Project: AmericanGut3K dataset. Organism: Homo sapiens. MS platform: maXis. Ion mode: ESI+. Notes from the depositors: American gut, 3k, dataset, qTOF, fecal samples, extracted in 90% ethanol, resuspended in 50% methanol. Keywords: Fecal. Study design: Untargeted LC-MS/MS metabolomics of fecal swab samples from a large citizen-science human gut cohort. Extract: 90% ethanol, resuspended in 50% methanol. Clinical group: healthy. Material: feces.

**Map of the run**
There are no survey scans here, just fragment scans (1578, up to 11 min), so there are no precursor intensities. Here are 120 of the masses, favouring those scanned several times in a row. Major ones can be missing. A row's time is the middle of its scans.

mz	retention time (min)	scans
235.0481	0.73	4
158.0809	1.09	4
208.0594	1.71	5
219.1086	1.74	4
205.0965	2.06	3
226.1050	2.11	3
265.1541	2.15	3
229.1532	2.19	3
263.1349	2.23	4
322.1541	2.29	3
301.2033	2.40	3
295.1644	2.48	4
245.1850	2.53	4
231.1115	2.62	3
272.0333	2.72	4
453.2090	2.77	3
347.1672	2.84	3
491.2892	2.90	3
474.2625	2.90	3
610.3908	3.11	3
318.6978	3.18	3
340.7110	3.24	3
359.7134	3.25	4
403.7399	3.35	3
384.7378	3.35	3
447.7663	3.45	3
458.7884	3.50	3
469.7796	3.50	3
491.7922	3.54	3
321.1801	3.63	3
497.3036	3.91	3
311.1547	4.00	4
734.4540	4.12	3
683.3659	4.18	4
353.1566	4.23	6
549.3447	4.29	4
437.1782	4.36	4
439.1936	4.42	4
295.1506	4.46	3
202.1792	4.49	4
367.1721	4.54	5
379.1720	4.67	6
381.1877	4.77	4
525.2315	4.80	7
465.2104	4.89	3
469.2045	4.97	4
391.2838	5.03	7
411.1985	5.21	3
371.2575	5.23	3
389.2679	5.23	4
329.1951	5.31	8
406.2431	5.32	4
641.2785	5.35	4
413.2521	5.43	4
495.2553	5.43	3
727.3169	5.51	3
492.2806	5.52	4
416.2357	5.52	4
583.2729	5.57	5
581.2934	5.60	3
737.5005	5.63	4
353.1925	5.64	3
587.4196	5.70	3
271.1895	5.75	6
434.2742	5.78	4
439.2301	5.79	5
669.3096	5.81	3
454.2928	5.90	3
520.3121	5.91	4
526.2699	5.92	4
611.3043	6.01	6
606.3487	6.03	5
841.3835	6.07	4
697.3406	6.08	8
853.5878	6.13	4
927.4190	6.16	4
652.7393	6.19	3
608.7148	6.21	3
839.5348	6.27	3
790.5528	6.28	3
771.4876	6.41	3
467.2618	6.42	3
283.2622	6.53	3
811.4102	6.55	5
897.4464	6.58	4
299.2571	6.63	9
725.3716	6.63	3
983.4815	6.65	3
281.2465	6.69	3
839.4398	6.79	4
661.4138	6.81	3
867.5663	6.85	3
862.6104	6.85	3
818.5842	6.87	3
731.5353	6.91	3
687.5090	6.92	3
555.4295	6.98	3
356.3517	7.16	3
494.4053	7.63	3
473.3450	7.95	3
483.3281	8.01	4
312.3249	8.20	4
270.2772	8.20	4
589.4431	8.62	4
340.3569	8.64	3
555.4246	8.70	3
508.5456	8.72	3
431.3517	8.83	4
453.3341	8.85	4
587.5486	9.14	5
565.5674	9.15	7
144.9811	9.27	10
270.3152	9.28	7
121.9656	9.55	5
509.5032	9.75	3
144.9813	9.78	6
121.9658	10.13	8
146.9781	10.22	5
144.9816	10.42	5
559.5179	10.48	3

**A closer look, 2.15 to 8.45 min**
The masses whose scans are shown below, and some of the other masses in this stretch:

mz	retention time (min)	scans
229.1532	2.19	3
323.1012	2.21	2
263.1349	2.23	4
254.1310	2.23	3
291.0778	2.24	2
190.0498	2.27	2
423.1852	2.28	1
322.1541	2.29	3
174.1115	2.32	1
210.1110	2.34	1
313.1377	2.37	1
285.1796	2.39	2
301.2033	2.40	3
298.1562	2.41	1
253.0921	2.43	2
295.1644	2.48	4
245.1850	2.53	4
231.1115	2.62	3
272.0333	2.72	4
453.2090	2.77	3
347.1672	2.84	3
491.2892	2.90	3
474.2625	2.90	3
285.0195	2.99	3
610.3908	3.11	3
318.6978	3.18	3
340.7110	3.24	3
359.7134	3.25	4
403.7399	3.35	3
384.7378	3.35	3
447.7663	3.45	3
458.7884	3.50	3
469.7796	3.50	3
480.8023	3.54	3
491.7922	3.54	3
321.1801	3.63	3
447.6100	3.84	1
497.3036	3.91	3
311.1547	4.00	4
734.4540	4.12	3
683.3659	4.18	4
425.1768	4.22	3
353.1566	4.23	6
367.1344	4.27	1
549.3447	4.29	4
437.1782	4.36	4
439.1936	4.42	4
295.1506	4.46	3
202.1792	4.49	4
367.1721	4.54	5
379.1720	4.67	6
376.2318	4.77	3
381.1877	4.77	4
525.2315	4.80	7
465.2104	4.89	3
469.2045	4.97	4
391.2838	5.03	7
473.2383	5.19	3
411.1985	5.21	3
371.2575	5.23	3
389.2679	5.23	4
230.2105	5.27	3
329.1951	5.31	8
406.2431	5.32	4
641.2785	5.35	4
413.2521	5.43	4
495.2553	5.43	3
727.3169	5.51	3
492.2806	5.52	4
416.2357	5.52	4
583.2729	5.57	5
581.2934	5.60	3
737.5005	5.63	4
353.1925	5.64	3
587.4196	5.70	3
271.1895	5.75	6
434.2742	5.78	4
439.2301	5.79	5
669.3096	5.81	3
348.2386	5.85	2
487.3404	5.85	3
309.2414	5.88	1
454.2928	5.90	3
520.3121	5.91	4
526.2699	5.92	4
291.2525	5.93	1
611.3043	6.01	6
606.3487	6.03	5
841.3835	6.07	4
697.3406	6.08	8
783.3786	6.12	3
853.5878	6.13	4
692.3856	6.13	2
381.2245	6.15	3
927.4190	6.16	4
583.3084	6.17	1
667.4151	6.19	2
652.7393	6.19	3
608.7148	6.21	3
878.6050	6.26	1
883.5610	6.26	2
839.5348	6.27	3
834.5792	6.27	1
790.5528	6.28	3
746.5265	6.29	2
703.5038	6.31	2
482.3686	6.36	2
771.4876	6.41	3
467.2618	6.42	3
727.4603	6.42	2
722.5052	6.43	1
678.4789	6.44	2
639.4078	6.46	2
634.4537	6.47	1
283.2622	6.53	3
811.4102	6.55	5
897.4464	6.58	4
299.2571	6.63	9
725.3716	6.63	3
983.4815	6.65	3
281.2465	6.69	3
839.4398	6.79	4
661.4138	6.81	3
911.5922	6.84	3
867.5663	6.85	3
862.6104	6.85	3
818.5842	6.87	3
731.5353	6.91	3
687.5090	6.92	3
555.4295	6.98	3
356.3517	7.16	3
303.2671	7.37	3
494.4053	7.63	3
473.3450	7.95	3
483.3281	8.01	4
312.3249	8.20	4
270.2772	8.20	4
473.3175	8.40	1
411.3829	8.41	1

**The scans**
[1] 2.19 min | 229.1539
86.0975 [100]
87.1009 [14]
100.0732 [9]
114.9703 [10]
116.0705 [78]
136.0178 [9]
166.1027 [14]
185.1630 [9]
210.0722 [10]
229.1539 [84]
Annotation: Composition C11H21N2O3+; not identified further. This scan alone may not settle the call.

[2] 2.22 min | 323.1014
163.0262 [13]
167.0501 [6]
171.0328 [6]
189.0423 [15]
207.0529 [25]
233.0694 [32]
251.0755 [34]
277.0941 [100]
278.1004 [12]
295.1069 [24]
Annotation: Reads as metal adduct ion.

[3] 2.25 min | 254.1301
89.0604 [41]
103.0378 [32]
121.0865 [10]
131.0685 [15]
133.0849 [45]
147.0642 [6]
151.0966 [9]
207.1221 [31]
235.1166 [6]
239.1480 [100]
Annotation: No formula scored well. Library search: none.

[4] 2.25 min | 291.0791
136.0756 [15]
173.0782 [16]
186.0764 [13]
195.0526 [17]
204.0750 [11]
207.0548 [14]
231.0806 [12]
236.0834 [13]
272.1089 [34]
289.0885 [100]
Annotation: No formula scored well. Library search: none.

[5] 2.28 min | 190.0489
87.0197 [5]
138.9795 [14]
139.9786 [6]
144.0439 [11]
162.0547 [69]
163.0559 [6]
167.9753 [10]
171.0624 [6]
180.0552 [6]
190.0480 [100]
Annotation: Ion C10H8NO3+, likely [M+H]+ of C10H7NO3; structure open. This scan alone may not settle the call.
Ranked candidates for C10H7NO3 [M+H]+: Kynurenic acid, O=C(O)c1cc(=O)c2ccccc2[nH]1: 0.47 | 8-hydroxy-2-quinolinecarboxylic acid, O=C(O)c1ccc2cccc(O)c2n1: 0.09 | something else: 0.44
Fragment ions: m/z 190.0480 C10H8NO3+ (precursor) | m/z 162.0547 C9H8NO2+ (CO lost) | m/z 144.0439 C9H6NO+ (CH2O2 lost)

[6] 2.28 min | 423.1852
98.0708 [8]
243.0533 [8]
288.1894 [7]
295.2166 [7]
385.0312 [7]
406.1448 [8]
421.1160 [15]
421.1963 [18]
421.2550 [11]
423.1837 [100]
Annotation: Small ions: 98.0708 C4H8N3+. No formula scored well. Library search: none.

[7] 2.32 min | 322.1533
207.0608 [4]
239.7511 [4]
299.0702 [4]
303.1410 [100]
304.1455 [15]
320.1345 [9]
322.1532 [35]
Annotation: Best ion formula, uncertain: C19H20N3O2+. This scan alone may not settle the call.

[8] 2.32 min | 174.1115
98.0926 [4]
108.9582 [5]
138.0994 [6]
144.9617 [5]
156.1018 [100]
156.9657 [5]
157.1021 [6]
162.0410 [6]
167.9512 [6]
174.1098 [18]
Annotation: Ion C8H16NO3+, likely [M+H]+ of C8H15NO3; structure open.
Ranked candidates for C8H15NO3 [M+H]+: swainsonine, OC1CN2CCCC(O)C2C1O: 0.34 | something else: 0.66
Fragment ions: m/z 156.1018 C8H14NO2+ (H2O lost)

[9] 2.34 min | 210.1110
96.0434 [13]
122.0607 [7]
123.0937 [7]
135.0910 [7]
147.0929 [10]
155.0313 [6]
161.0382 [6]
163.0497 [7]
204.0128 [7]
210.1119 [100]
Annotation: Best ion formula, uncertain: C11H16NO3+. This scan alone may not settle the call.

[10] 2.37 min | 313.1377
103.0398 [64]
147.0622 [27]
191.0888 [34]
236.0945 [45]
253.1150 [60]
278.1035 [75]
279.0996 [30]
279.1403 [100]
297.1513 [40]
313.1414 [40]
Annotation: Best ion formula, uncertain: C14H21N2O6+. Another ion of the same compound would help confirm this.

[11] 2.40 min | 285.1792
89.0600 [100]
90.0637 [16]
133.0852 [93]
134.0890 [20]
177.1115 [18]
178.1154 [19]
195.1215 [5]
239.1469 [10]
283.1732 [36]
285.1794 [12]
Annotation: Best ion formula, uncertain: C14H25N2O4+. Another ion of the same compound would help confirm this.

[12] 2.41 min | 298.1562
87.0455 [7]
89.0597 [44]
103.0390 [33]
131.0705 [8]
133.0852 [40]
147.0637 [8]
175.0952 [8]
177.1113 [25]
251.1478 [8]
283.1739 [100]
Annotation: Small ions: 89.0597 C4H9O2+. Possible markers: 89.0597 (polyethylene glycol unit). No formula scored well. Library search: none.

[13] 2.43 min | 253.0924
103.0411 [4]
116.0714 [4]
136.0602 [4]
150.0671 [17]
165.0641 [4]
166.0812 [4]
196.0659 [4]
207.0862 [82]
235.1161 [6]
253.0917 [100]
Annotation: Ion C10H13N4O4+, likely [M+H]+ of C10H12N4O4; structure open.
Fragment ions: m/z 253.0917 C10H13N4O4+ (precursor) | m/z 207.0862 C9H11N4O2+ (CH2O2 lost) | m/z 136.0602 C4H10NO4+ | m/z 116.0714 C5H10NO2+

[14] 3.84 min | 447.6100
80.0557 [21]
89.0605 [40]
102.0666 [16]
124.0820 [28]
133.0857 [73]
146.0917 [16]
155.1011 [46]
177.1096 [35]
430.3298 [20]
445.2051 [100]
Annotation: Small ions: 146.0917 C5H12N3O2+, 89.0605 C4H9O2+. Possible markers: 89.0605 (polyethylene glycol unit). No formula scored well. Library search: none.

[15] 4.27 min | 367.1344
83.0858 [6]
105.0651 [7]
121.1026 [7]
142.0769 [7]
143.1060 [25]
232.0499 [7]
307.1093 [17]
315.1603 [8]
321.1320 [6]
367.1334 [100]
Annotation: Small ions: 105.0651 C3H9N2O2+, 83.0858 C6H11+. No formula scored well. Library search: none.

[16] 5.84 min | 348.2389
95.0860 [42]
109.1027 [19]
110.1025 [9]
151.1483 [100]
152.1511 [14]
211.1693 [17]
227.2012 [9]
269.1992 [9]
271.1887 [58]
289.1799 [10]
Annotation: Ion C17H34NO6+, likely [M+NH4]+ of C17H30O6; structure open.
Ranked candidates for C17H30O6 [M+NH4]+: (3,7-diacetyloxy-2,8-dimethylnonan-5-yl) acetate, CC(=O)OC(CC(OC(C)=O)C(C)C)CC(OC(C)=O)C(C)C: 0.13 | CCCCCCCCC(OC(C)=O)C(COC(C)=O)OC(C)=O (in silico): 0.11 | something else: 0.76
Fragment ions: m/z 271.1887 C15H27O4+ (C2H7NO2 lost) | m/z 227.2012 C14H27O2+ | m/z 211.1693 C13H23O2+ | m/z 151.1483 C11H19+ | m/z 95.0860 C7H11+

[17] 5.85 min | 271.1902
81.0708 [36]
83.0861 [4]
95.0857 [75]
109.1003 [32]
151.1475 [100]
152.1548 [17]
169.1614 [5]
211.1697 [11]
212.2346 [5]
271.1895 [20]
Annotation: Ion C15H27O4+, likely [M+H]+ of C15H26O4; structure open.
Ranked candidates for C15H26O4 [M+H]+: [(Z)-2-acetyloxyundec-5-enyl] acetate, CCCCCC=CCCC(COC(C)=O)OC(C)=O: 0.08 | CC(=O)OCCC1C(C)(C)CCCC1(C)OC(C)=O: 0.04 | CCCCCC=CCC(CCOC(C)=O)OC(C)=O (in silico): 0.03 | something else: 0.85
Fragment ions: m/z 271.1895 C15H27O4+ (precursor) | m/z 211.1697 C13H23O2+ (C2H4O2 lost) | m/z 151.1475 C11H19+ | m/z 109.1003 C8H13+ | m/z 95.0857 C7H11+ | m/z 83.0861 C6H11+

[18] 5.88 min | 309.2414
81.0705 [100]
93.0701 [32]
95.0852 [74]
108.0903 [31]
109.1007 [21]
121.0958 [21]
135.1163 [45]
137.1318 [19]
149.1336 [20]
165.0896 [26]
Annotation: Composition C19H33O3+; not identified further.
Fragment ions: m/z 165.0896 C10H13O2+ | m/z 137.1318 C10H17+ | m/z 135.1163 C10H15+ | m/z 109.1007 C8H13+ | m/z 95.0852 C7H11+ | m/z 93.0701 C7H9+ | m/z 81.0705 C6H9+

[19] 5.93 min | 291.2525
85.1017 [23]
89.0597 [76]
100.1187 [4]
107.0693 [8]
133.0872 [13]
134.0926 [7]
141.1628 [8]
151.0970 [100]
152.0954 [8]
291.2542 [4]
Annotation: Ion C16H35O4+, likely [M+H]+ of C16H34O4; structure open.
Fragment ions: m/z 291.2542 C16H35O4+ (precursor) | m/z 151.0970 C6H15O4+ | m/z 141.1628 C10H21+ | m/z 107.0693 C4H11O3+ | m/z 85.1017 C6H13+

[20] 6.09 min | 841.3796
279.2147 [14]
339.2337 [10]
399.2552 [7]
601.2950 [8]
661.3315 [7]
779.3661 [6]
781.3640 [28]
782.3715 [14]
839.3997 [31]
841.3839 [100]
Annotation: Best ion formula, uncertain: C41H54N8NaO10+. This scan alone may not settle the call.
Fragment ions: m/z 841.3839 C41H54N8NaO10+ (precursor) | m/z 339.2337 C12H31N6O5+

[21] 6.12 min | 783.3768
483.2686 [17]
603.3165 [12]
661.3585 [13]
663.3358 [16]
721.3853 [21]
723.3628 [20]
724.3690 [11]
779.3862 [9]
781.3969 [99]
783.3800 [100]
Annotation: No formula scored well. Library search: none.

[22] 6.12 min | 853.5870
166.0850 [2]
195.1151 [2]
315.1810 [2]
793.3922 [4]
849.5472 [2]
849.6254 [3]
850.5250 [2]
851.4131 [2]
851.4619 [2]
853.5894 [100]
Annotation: Best ion formula, uncertain: C42H86NaO15+. Another ion of the same compound would help confirm this.

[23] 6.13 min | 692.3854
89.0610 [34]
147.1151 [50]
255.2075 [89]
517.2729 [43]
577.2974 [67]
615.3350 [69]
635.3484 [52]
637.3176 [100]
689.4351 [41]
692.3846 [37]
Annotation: Best ion formula, uncertain: C33H58NO14+. This scan alone may not settle the call.

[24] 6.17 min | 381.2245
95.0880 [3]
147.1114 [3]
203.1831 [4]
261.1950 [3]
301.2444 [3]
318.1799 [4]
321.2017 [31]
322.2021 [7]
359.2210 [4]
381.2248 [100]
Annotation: Best ion formula, uncertain: C19H34NaO6+.
Fragment ions: m/z 381.2248 C19H34NaO6+ (precursor) | m/z 321.2017 C17H30NaO4+ (C2H4O2 lost)

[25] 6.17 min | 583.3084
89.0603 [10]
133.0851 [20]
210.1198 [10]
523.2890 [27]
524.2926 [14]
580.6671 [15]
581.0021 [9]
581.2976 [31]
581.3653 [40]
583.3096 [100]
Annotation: Precursor loses C2H4O2 to 523.2890. Small ions: 89.0603 C4H9O2+. Possible markers: 89.0603 (polyethylene glycol unit). No formula scored well. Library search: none.

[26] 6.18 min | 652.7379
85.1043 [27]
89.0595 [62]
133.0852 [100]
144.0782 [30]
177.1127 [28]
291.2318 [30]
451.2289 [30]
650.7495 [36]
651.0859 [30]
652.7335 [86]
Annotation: Small ions: 89.0595 C4H9O2+. Possible markers: 89.0595 (polyethylene glycol unit). No formula scored well. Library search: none.

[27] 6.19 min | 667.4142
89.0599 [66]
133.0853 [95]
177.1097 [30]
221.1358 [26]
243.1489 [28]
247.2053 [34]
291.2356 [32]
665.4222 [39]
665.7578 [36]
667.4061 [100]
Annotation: Small ions: 89.0599 C4H9O2+. Possible markers: 89.0599 (polyethylene glycol unit). No formula scored well. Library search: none.

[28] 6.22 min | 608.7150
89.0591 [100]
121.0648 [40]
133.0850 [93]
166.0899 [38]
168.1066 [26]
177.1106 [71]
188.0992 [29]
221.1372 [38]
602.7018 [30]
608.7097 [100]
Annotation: Small ions: 89.0591 C4H9O2+. Possible markers: 89.0591 (polyethylene glycol unit). No formula scored well. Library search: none.

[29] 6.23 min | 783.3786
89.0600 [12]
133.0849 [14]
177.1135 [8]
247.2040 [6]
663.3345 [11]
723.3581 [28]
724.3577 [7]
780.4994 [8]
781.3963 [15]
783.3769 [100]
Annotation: Precursor loses C2H4O2 to 723.3581. Small ions: 89.0600 C4H9O2+. Possible markers: 89.0600 (polyethylene glycol unit). No formula scored well. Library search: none.

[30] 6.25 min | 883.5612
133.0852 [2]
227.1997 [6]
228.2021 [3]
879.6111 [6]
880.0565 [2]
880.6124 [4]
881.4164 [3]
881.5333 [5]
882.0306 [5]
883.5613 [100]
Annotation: Best ion formula, uncertain: C42H84NaO17+.

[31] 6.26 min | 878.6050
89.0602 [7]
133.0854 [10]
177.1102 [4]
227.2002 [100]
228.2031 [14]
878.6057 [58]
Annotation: Likely CCCCCCCCCCCC(=O)OCCOCCOCCOCCOCCOCCOCCOCCOCCOCCOCCOCCOCCOCCOCCO or a close isomer (C42H84O17, [M+NH4]+). Likely class: Fatty Acyls.
Fragment ions: m/z 878.6057 C42H88NO17+ (precursor) | m/z 227.2002 C14H27O2+ | m/z 133.0854 C6H13O3+ | m/z 89.0602 C4H9O2+

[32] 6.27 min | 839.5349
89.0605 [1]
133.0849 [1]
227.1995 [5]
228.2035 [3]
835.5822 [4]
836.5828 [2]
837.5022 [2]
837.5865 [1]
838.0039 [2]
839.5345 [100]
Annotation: [M+Na]+ of C40H80O16; a weak lead is CCCCCCCCCCCC(=O)OCCOCCOCCOCCOCCOCCOCCOCCOCCOCCOCCOCCOCCOCCO or something close to it.

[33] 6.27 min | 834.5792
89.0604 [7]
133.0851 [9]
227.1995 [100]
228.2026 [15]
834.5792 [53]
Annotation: Elutes with scan 32, and together they fit one molecule, C40H80O16, as [M+Na]+ there and [M+NH4]+ here. Likely CCCCCCCCCCCC(=O)OCCOCCOCCOCCOCCOCCOCCOCCOCCOCCOCCOCCOCCOCCO or a close isomer (C40H80O16, [M+NH4]+). Likely class: Fatty Acyls.
Fragment ions: m/z 834.5792 C40H84NO16+ (precursor) | m/z 227.1995 C14H27O2+ | m/z 133.0851 C6H13O3+ | m/z 89.0604 C4H9O2+

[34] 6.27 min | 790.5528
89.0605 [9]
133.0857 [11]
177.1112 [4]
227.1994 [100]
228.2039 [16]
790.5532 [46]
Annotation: Likely CCCCCCCCCCCC(=O)OCCOCCOCCOCCOCCOCCOCCOCCOCCOCCOCCOCCOCCO or a close isomer (C38H76O15, [M+NH4]+).
Fragment ions: m/z 790.5532 C38H80NO15+ (precursor) | m/z 227.1994 C14H27O2+ | m/z 177.1112 C8H17O4+ | m/z 133.0857 C6H13O3+ | m/z 89.0605 C4H9O2+

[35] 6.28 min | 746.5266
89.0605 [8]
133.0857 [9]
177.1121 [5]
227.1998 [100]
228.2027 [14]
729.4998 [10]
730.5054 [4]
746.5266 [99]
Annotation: Likely CCCCCCCCCCCC(=O)OCCOCCOCCOCCOCCOCCOCCOCCOCCOCCOCCOCCO or a close isomer (C36H72O14, [M+NH4]+).
Fragment ions: m/z 746.5266 C36H76NO14+ (precursor) | m/z 729.4998 C36H73O14+ (NH3 lost) | m/z 227.1998 C14H27O2+ | m/z 177.1121 C8H17O4+ | m/z 133.0857 C6H13O3+ | m/z 89.0605 C4H9O2+

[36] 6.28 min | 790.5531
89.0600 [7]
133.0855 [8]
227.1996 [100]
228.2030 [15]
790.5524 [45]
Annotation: Likely CCCCCCCCCCCC(=O)OCCOCCOCCOCCOCCOCCOCCOCCOCCOCCOCCOCCOCCO or a close isomer (C38H76O15, [M+NH4]+). Likely class: Fatty Acyls.
Fragment ions: m/z 790.5524 C38H80NO15+ (precursor) | m/z 227.1996 C14H27O2+ | m/z 133.0855 C6H13O3+ | m/z 89.0600 C4H9O2+

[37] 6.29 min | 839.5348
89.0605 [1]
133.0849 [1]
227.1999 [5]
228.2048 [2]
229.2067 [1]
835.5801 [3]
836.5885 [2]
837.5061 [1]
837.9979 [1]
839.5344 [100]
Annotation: Appears at about the same time as scan 33, and the two masses fit one molecule, C40H80O16, as [M+NH4]+ there and [M+Na]+ here. [M+Na]+ of C40H80O16; a weak lead is CCCCCCCCCCCC(=O)OCCOCCOCCOCCOCCOCCOCCOCCOCCOCCOCCOCCOCCOCCO or something close to it.

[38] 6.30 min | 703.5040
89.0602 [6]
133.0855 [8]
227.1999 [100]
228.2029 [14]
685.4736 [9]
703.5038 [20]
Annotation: Best ion formula, uncertain: C34H72NO13+. What was isolated is the M+1 isotope of that ion.

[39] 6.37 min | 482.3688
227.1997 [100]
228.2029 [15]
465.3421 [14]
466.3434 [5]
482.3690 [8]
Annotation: Likely CCCCCCCCCCCC(=O)OCCOCCOCCOCCOCCOCCO or a close isomer (C24H48O8, [M+NH4]+).
Fragment ions: m/z 482.3690 C24H52NO8+ (precursor) | m/z 465.3421 C24H49O8+ (NH3 lost) | m/z 227.1997 C14H27O2+

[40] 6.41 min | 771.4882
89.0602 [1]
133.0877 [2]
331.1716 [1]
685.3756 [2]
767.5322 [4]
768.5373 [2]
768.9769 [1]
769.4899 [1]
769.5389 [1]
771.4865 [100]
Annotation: Best ion formula, uncertain: C39H72NaO13+. This scan alone may not settle the call.

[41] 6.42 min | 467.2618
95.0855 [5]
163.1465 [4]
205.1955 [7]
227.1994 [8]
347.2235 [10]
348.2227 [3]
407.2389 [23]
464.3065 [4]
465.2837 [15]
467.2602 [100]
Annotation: Best ion formula, uncertain: C23H40NaO8+.
Fragment ions: m/z 467.2602 C23H40NaO8+ (precursor) | m/z 407.2389 C21H36NaO6+ (C2H4O2 lost) | m/z 227.1994 C14H27O2+ | m/z 205.1955 C15H25+ | m/z 95.0855 C7H11+

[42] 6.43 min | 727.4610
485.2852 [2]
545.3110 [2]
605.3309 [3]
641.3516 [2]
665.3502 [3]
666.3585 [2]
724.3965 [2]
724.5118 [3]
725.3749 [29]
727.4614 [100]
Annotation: Composition C37H68NaO12+; not identified further. Another ion of the same compound would help confirm this.

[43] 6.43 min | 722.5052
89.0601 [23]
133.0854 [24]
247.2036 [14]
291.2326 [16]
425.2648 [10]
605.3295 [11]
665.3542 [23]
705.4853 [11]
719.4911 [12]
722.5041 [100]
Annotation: Tentatively CCCCCCCCCc1ccc(OCCOCCOCCOCCOCCOCCOCCOCCOCCOCCOCCO)cc1 (C37H68O12, [M+NH4]+).

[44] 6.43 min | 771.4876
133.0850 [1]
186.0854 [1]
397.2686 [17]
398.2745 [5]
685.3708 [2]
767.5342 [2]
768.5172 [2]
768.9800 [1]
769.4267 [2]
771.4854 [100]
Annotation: Ion C39H72NaO13+, likely [M+Na]+ of C39H72O13; structure open. This scan alone may not settle the call.
Ranked candidates for C39H72O13 [M+Na]+: CCCCCCCCCc1ccc(OCCOCCOCCOCCOCCOCCOCCOCCOCCOCCOCCOCCO)cc1: 0.35 | CCCCCCC(C)(C)c1ccc(OCCOCCOCCOCCOCCOCCOCCOCCOCCOCCOCCOCCO)cc1: 0.06 | something else: 0.59
Fragment ions: m/z 771.4854 C39H72NaO13+ (precursor) | m/z 133.0850 C6H13O3+

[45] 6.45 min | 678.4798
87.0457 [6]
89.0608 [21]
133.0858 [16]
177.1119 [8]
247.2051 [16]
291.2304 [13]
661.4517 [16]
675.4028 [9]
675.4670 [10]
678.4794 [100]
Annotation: Ion C35H68NO11+, likely [M+NH4]+ of C35H64O11; structure open.
Ranked candidates for C35H64O11 [M+NH4]+: CCCCCCCCCc1ccc(OCCOCCOCCOCCOCCOCCOCCOCCOCCOCCO)cc1: 0.26 | CCCCCCC(C)(C)c1ccc(OCCOCCOCCOCCOCCOCCOCCOCCOCCOCCO)cc1: 0.19 | something else: 0.55
Fragment ions: m/z 678.4794 C35H68NO11+ (precursor) | m/z 661.4517 C35H65O11+ (NH3 lost) | m/z 291.2304 C19H31O2+ | m/z 247.2051 C17H27O+ | m/z 177.1119 C8H17O4+ | m/z 133.0858 C6H13O3+

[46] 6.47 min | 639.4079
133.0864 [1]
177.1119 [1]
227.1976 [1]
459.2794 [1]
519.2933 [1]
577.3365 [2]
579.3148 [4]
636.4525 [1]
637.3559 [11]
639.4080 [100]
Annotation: Composition C33H60NaO10+; not identified further. Another ion of the same compound would help confirm this.

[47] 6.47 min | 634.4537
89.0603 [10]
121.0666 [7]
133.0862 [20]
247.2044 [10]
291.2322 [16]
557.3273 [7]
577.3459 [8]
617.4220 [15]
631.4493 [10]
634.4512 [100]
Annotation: Tentatively Nonoxynol-9, CCCCCCCCCc1ccc(OCCOCCOCCOCCOCCOCCOCCOCCOCCO)cc1 (C33H60O10, [M+NH4]+).

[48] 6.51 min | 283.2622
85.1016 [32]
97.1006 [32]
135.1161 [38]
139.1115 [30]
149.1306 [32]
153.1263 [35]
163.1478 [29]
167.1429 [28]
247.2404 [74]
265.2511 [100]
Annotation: Composition C18H35O2+; not identified further.
Fragment ions: m/z 265.2511 C18H33O+ (H2O lost) | m/z 247.2404 C18H31+ (2 H2O lost) | m/z 167.1429 C11H19O+ | m/z 153.1263 C10H17O+ | m/z 139.1115 C9H15O+ | m/z 135.1161 C10H15+ | m/z 97.1006 C7H13+ | m/z 85.1016 C6H13+

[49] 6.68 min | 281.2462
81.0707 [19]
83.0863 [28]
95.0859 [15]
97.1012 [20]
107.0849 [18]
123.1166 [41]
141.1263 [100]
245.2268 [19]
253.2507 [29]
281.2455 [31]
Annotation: Composition C18H33O2+; not identified further.
Fragment ions: m/z 281.2455 C18H33O2+ (precursor) | m/z 253.2507 C17H33O+ (CO lost) | m/z 245.2268 C18H29+ (2 H2O lost) | m/z 141.1263 C9H17O+ | m/z 123.1166 C9H15+ | m/z 107.0849 C8H11+ | m/z 97.1012 C7H13+ | m/z 95.0859 C7H11+ | m/z 83.0863 C6H11+ | m/z 81.0707 C6H9+

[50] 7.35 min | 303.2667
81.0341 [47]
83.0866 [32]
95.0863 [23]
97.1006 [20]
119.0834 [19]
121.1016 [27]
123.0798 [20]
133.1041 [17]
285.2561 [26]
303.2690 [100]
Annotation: Composition C21H35O+; not identified further.
Fragment ions: m/z 303.2690 C21H35O+ (precursor) | m/z 285.2561 C21H33+ (H2O lost) | m/z 123.0798 C8H11O+ | m/z 121.1016 C9H13+ | m/z 97.1006 C7H13+ | m/z 95.0863 C7H11+ | m/z 81.0341 C5H5O+

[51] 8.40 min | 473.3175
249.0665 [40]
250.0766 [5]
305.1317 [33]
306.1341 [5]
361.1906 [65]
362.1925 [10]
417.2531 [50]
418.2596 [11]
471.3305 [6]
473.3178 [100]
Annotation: Ion C29H46O3P+, likely [M+H]+ of C29H45O3P; structure open. Likely class: Benzene and substituted derivatives.
Ranked candidates for C29H45O3P [M+H]+: CC(C)(C)c1ccc(OP(C)(=O)Oc2ccc(C(C)(C)C)cc2C(C)(C)C)c(C(C)(C)C)c1: 0.25 | bis(2,4-ditert-butylphenyl) methyl phosphite, COP(Oc1ccc(C(C)(C)C)cc1C(C)(C)C)Oc1ccc(C(C)(C)C)cc1C(C)(C)C: 0.14 | Cc1cc(C(C)(C)C)c(OP(O)Oc2ccc(C(C)(C)C)cc2C(C)(C)C)c(C(C)(C)C)c1: 0.11 | something else: 0.50
Fragment ions: m/z 473.3178 C29H46O3P+ (precursor) | m/z 418.2596 C25H39O3P+• | m/z 417.2531 C25H38O3P+ (C4H8 lost) | m/z 361.1906 C21H30O3P+ | m/z 249.0665 C13H14O3P+

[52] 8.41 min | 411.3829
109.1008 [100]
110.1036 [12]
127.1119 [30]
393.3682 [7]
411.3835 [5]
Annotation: Composition C26H51O3+; not identified further. Likely class: Fatty Acyls.
Fragment ions: m/z 411.3835 C26H51O3+ (precursor) | m/z 127.1119 C8H15O+ | m/z 109.1008 C8H13+

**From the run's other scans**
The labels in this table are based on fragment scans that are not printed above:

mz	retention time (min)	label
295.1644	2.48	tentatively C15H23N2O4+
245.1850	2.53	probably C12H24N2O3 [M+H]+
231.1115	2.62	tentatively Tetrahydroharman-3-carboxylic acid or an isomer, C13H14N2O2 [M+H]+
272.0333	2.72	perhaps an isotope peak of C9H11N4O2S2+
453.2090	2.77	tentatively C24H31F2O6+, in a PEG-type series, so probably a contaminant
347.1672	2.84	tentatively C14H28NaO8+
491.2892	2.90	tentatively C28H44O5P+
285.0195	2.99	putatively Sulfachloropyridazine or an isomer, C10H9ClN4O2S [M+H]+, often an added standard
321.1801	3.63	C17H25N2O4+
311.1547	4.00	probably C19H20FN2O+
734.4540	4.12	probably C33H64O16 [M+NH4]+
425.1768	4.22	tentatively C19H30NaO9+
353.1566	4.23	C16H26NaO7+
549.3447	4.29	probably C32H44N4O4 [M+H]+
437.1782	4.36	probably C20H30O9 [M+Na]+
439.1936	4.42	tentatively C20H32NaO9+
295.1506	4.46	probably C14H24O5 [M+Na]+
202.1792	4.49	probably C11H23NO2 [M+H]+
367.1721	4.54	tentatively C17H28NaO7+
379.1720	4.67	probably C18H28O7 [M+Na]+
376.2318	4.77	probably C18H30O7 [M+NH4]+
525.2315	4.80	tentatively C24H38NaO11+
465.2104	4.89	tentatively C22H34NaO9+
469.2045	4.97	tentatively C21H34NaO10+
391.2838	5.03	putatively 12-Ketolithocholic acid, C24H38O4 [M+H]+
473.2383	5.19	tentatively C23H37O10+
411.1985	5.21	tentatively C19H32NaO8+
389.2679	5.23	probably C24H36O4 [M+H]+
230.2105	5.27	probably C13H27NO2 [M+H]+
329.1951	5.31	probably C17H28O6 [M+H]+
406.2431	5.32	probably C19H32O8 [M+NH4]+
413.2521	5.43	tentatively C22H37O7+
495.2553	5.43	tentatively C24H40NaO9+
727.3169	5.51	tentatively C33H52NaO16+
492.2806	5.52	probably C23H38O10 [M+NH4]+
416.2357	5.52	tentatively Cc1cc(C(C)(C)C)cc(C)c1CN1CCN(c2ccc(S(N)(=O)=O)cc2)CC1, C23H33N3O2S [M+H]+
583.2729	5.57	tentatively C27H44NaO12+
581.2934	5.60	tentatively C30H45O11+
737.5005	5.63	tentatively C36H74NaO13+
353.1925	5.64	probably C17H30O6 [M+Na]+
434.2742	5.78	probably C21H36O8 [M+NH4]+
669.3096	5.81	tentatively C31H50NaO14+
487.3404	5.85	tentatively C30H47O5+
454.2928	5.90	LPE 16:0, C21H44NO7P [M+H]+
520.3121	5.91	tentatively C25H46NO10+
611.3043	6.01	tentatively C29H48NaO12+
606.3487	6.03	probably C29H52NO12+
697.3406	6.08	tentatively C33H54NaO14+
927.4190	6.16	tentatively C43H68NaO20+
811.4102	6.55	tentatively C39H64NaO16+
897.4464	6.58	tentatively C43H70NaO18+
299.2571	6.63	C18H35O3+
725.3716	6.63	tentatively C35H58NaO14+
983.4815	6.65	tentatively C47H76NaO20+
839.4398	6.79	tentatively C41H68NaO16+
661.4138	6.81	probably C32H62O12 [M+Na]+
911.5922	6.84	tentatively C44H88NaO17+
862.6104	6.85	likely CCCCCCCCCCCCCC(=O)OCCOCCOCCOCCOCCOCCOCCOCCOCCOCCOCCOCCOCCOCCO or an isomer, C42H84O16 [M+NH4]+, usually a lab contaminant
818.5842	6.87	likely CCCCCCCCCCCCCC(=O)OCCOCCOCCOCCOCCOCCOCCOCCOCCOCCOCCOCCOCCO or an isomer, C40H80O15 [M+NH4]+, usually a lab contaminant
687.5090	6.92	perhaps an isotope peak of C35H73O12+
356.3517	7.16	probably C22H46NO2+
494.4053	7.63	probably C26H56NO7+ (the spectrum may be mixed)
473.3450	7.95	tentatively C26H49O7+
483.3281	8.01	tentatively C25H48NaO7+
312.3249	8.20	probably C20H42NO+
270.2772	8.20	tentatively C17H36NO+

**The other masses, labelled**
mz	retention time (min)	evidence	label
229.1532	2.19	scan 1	probably C11H21N2O3+
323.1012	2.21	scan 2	probably a metal adduct ion
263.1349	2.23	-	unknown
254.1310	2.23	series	probably a PEG-type polymer or detergent, in a series with steps of C2H4O
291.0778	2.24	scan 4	unknown
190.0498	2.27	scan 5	probably C10H7NO3 [M+H]+
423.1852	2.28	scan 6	unknown
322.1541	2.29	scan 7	tentatively C19H20N3O2+
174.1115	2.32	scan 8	probably C8H15NO3 [M+H]+
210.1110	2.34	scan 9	tentatively C11H16NO3+
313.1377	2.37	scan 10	tentatively C14H21N2O6+
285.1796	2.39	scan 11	tentatively C14H25N2O4+
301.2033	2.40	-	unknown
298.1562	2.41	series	probably a PEG-type polymer or detergent, in a series with steps of C2H4O
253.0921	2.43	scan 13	probably C10H12N4O4 [M+H]+
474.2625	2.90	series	probably a PEG-type polymer or detergent, in a series with steps of C2H4O
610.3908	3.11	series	probably a PEG-type polymer or detergent, in a series with steps of C2H4O
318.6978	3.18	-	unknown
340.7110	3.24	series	probably a PEG-type polymer or detergent, in a series with steps of C2H4O
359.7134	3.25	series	probably a PEG-type polymer or detergent, in a series with steps of C2H4O
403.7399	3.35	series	probably a PEG-type polymer or detergent, in a series with steps of C2H4O
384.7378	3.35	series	probably a PEG-type polymer or detergent, in a series with steps of C2H4O
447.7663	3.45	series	probably a PEG-type polymer or detergent, in a series with steps of C2H4O
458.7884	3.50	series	probably a PEG-type polymer or detergent, in a series with steps of C2H4O
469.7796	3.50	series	probably a PEG-type polymer or detergent, in a series with steps of C2H4O
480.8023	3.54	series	probably a PEG-type polymer or detergent, in a series with steps of C2H4O
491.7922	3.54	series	probably a PEG-type polymer or detergent, in a series with steps of C2H4O
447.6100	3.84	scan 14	unknown
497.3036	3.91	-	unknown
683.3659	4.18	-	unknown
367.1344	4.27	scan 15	unknown
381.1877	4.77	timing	probably [M+Na]+ of the molecule that gives 376.2318 (C18H30O7)
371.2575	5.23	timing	probably [M+H-H2O]+ of the molecule that gives 389.2679 (C24H36O4)
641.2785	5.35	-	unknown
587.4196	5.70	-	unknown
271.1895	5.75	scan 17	probably C15H26O4 [M+H]+
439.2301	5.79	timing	probably [M+Na]+ of the molecule that gives 434.2742 (C21H36O8)
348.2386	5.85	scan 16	probably C17H30O6 [M+NH4]+
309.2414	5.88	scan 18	C19H33O3+
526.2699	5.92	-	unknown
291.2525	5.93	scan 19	probably C16H34O4 [M+H]+
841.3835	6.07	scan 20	tentatively C41H54N8NaO10+
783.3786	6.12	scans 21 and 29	unknown
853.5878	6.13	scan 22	tentatively C42H86NaO15+
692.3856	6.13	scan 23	tentatively C33H58NO14+
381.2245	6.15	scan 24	tentatively C19H34NaO6+
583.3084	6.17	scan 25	unknown
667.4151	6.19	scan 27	unknown
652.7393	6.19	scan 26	unknown
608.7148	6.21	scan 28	unknown
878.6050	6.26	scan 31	likely CCCCCCCCCCCC(=O)OCCOCCOCCOCCOCCOCCOCCOCCOCCOCCOCCOCCOCCOCCOCCO or an isomer, C42H84O17 [M+NH4]+, usually a lab contaminant
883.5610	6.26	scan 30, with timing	probably [M+Na]+ of the molecule that gives 878.6050 (C42H84O17), usually a lab contaminant
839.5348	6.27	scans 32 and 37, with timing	probably [M+Na]+ of the molecule that gives 834.5792 (C40H80O16), usually a lab contaminant
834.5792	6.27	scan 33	likely CCCCCCCCCCCC(=O)OCCOCCOCCOCCOCCOCCOCCOCCOCCOCCOCCOCCOCCOCCO or an isomer, C40H80O16 [M+NH4]+, usually a lab contaminant
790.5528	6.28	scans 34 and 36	likely CCCCCCCCCCCC(=O)OCCOCCOCCOCCOCCOCCOCCOCCOCCOCCOCCOCCOCCO or an isomer, C38H76O15 [M+NH4]+, usually a lab contaminant
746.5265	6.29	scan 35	likely CCCCCCCCCCCC(=O)OCCOCCOCCOCCOCCOCCOCCOCCOCCOCCOCCOCCO or an isomer, C36H72O14 [M+NH4]+, usually a lab contaminant
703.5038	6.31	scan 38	perhaps an isotope peak of C34H72NO13+, in a PEG-type series, so probably a contaminant
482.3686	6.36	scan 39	likely CCCCCCCCCCCC(=O)OCCOCCOCCOCCOCCOCCO or an isomer, C24H48O8 [M+NH4]+, usually a lab contaminant
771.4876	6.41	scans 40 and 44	probably C39H72O13 [M+Na]+
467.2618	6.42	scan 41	tentatively C23H40NaO8+
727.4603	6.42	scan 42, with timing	probably [M+Na]+ of the molecule that gives 722.5052 (C37H68O12), usually a lab contaminant
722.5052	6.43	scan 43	tentatively CCCCCCCCCc1ccc(OCCOCCOCCOCCOCCOCCOCCOCCOCCOCCOCCO)cc1, C37H68O12 [M+NH4]+, usually a lab contaminant
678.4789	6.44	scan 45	probably C35H64O11 [M+NH4]+
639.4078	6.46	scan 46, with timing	probably [M+Na]+ of the molecule that gives 634.4537 (tentatively Nonoxynol-9), usually a lab contaminant
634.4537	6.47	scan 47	tentatively Nonoxynol-9, C33H60O10 [M+NH4]+, usually a lab contaminant
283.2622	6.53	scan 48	C18H35O2+
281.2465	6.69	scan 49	C18H33O2+
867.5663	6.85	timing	probably [M+Na]+ of the molecule that gives 862.6104 (C42H84O16), usually a lab contaminant
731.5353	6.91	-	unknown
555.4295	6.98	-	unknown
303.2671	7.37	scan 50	C21H35O+
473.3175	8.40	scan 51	probably C29H45O3P [M+H]+
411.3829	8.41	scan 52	C26H51O3+

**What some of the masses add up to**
- At 4.77 min, 2 masses probably come from one molecule, C18H30O7: 376.2318 [M+NH4]+ and 381.1877 [M+Na]+.
- At 5.23 min, 2 masses probably come from one molecule, C24H36O4: 389.2679 [M+H]+ and 371.2575 [M+H-H2O]+.
- At 5.78 min, 2 masses probably come from one molecule, C21H36O8: 434.2742 [M+NH4]+ and 439.2301 [M+Na]+.
- At 6.26 min, 2 masses probably come from one molecule, likely CCCCCCCCCCCC(=O)OCCOCCOCCOCCOCCOCCOCCOCCOCCOCCOCCOCCOCCOCCOCCO or an isomer (C42H84O17), usually a lab contaminant: 878.6050 [M+NH4]+ and 883.5610 [M+Na]+.
- At 6.27 min, 2 masses probably come from one molecule, likely CCCCCCCCCCCC(=O)OCCOCCOCCOCCOCCOCCOCCOCCOCCOCCOCCOCCOCCOCCO or an isomer (C40H80O16), usually a lab contaminant: 834.5792 [M+NH4]+ and 839.5348 [M+Na]+.
- At 6.43 min, 2 masses probably come from one molecule, tentatively CCCCCCCCCc1ccc(OCCOCCOCCOCCOCCOCCOCCOCCOCCOCCOCCO)cc1 (C37H68O12), usually a lab contaminant: 722.5052 [M+NH4]+ and 727.4603 [M+Na]+.
- At 6.47 min, 2 masses probably come from one molecule, tentatively Nonoxynol-9 (C33H60O10), usually a lab contaminant: 634.4537 [M+NH4]+ and 639.4078 [M+Na]+.
- At 6.85 min, 2 masses probably come from one molecule, likely CCCCCCCCCCCCCC(=O)OCCOCCOCCOCCOCCOCCOCCOCCOCCOCCOCCOCCOCCOCCO or an isomer (C42H84O16), usually a lab contaminant: 862.6104 [M+NH4]+ and 867.5663 [M+Na]+.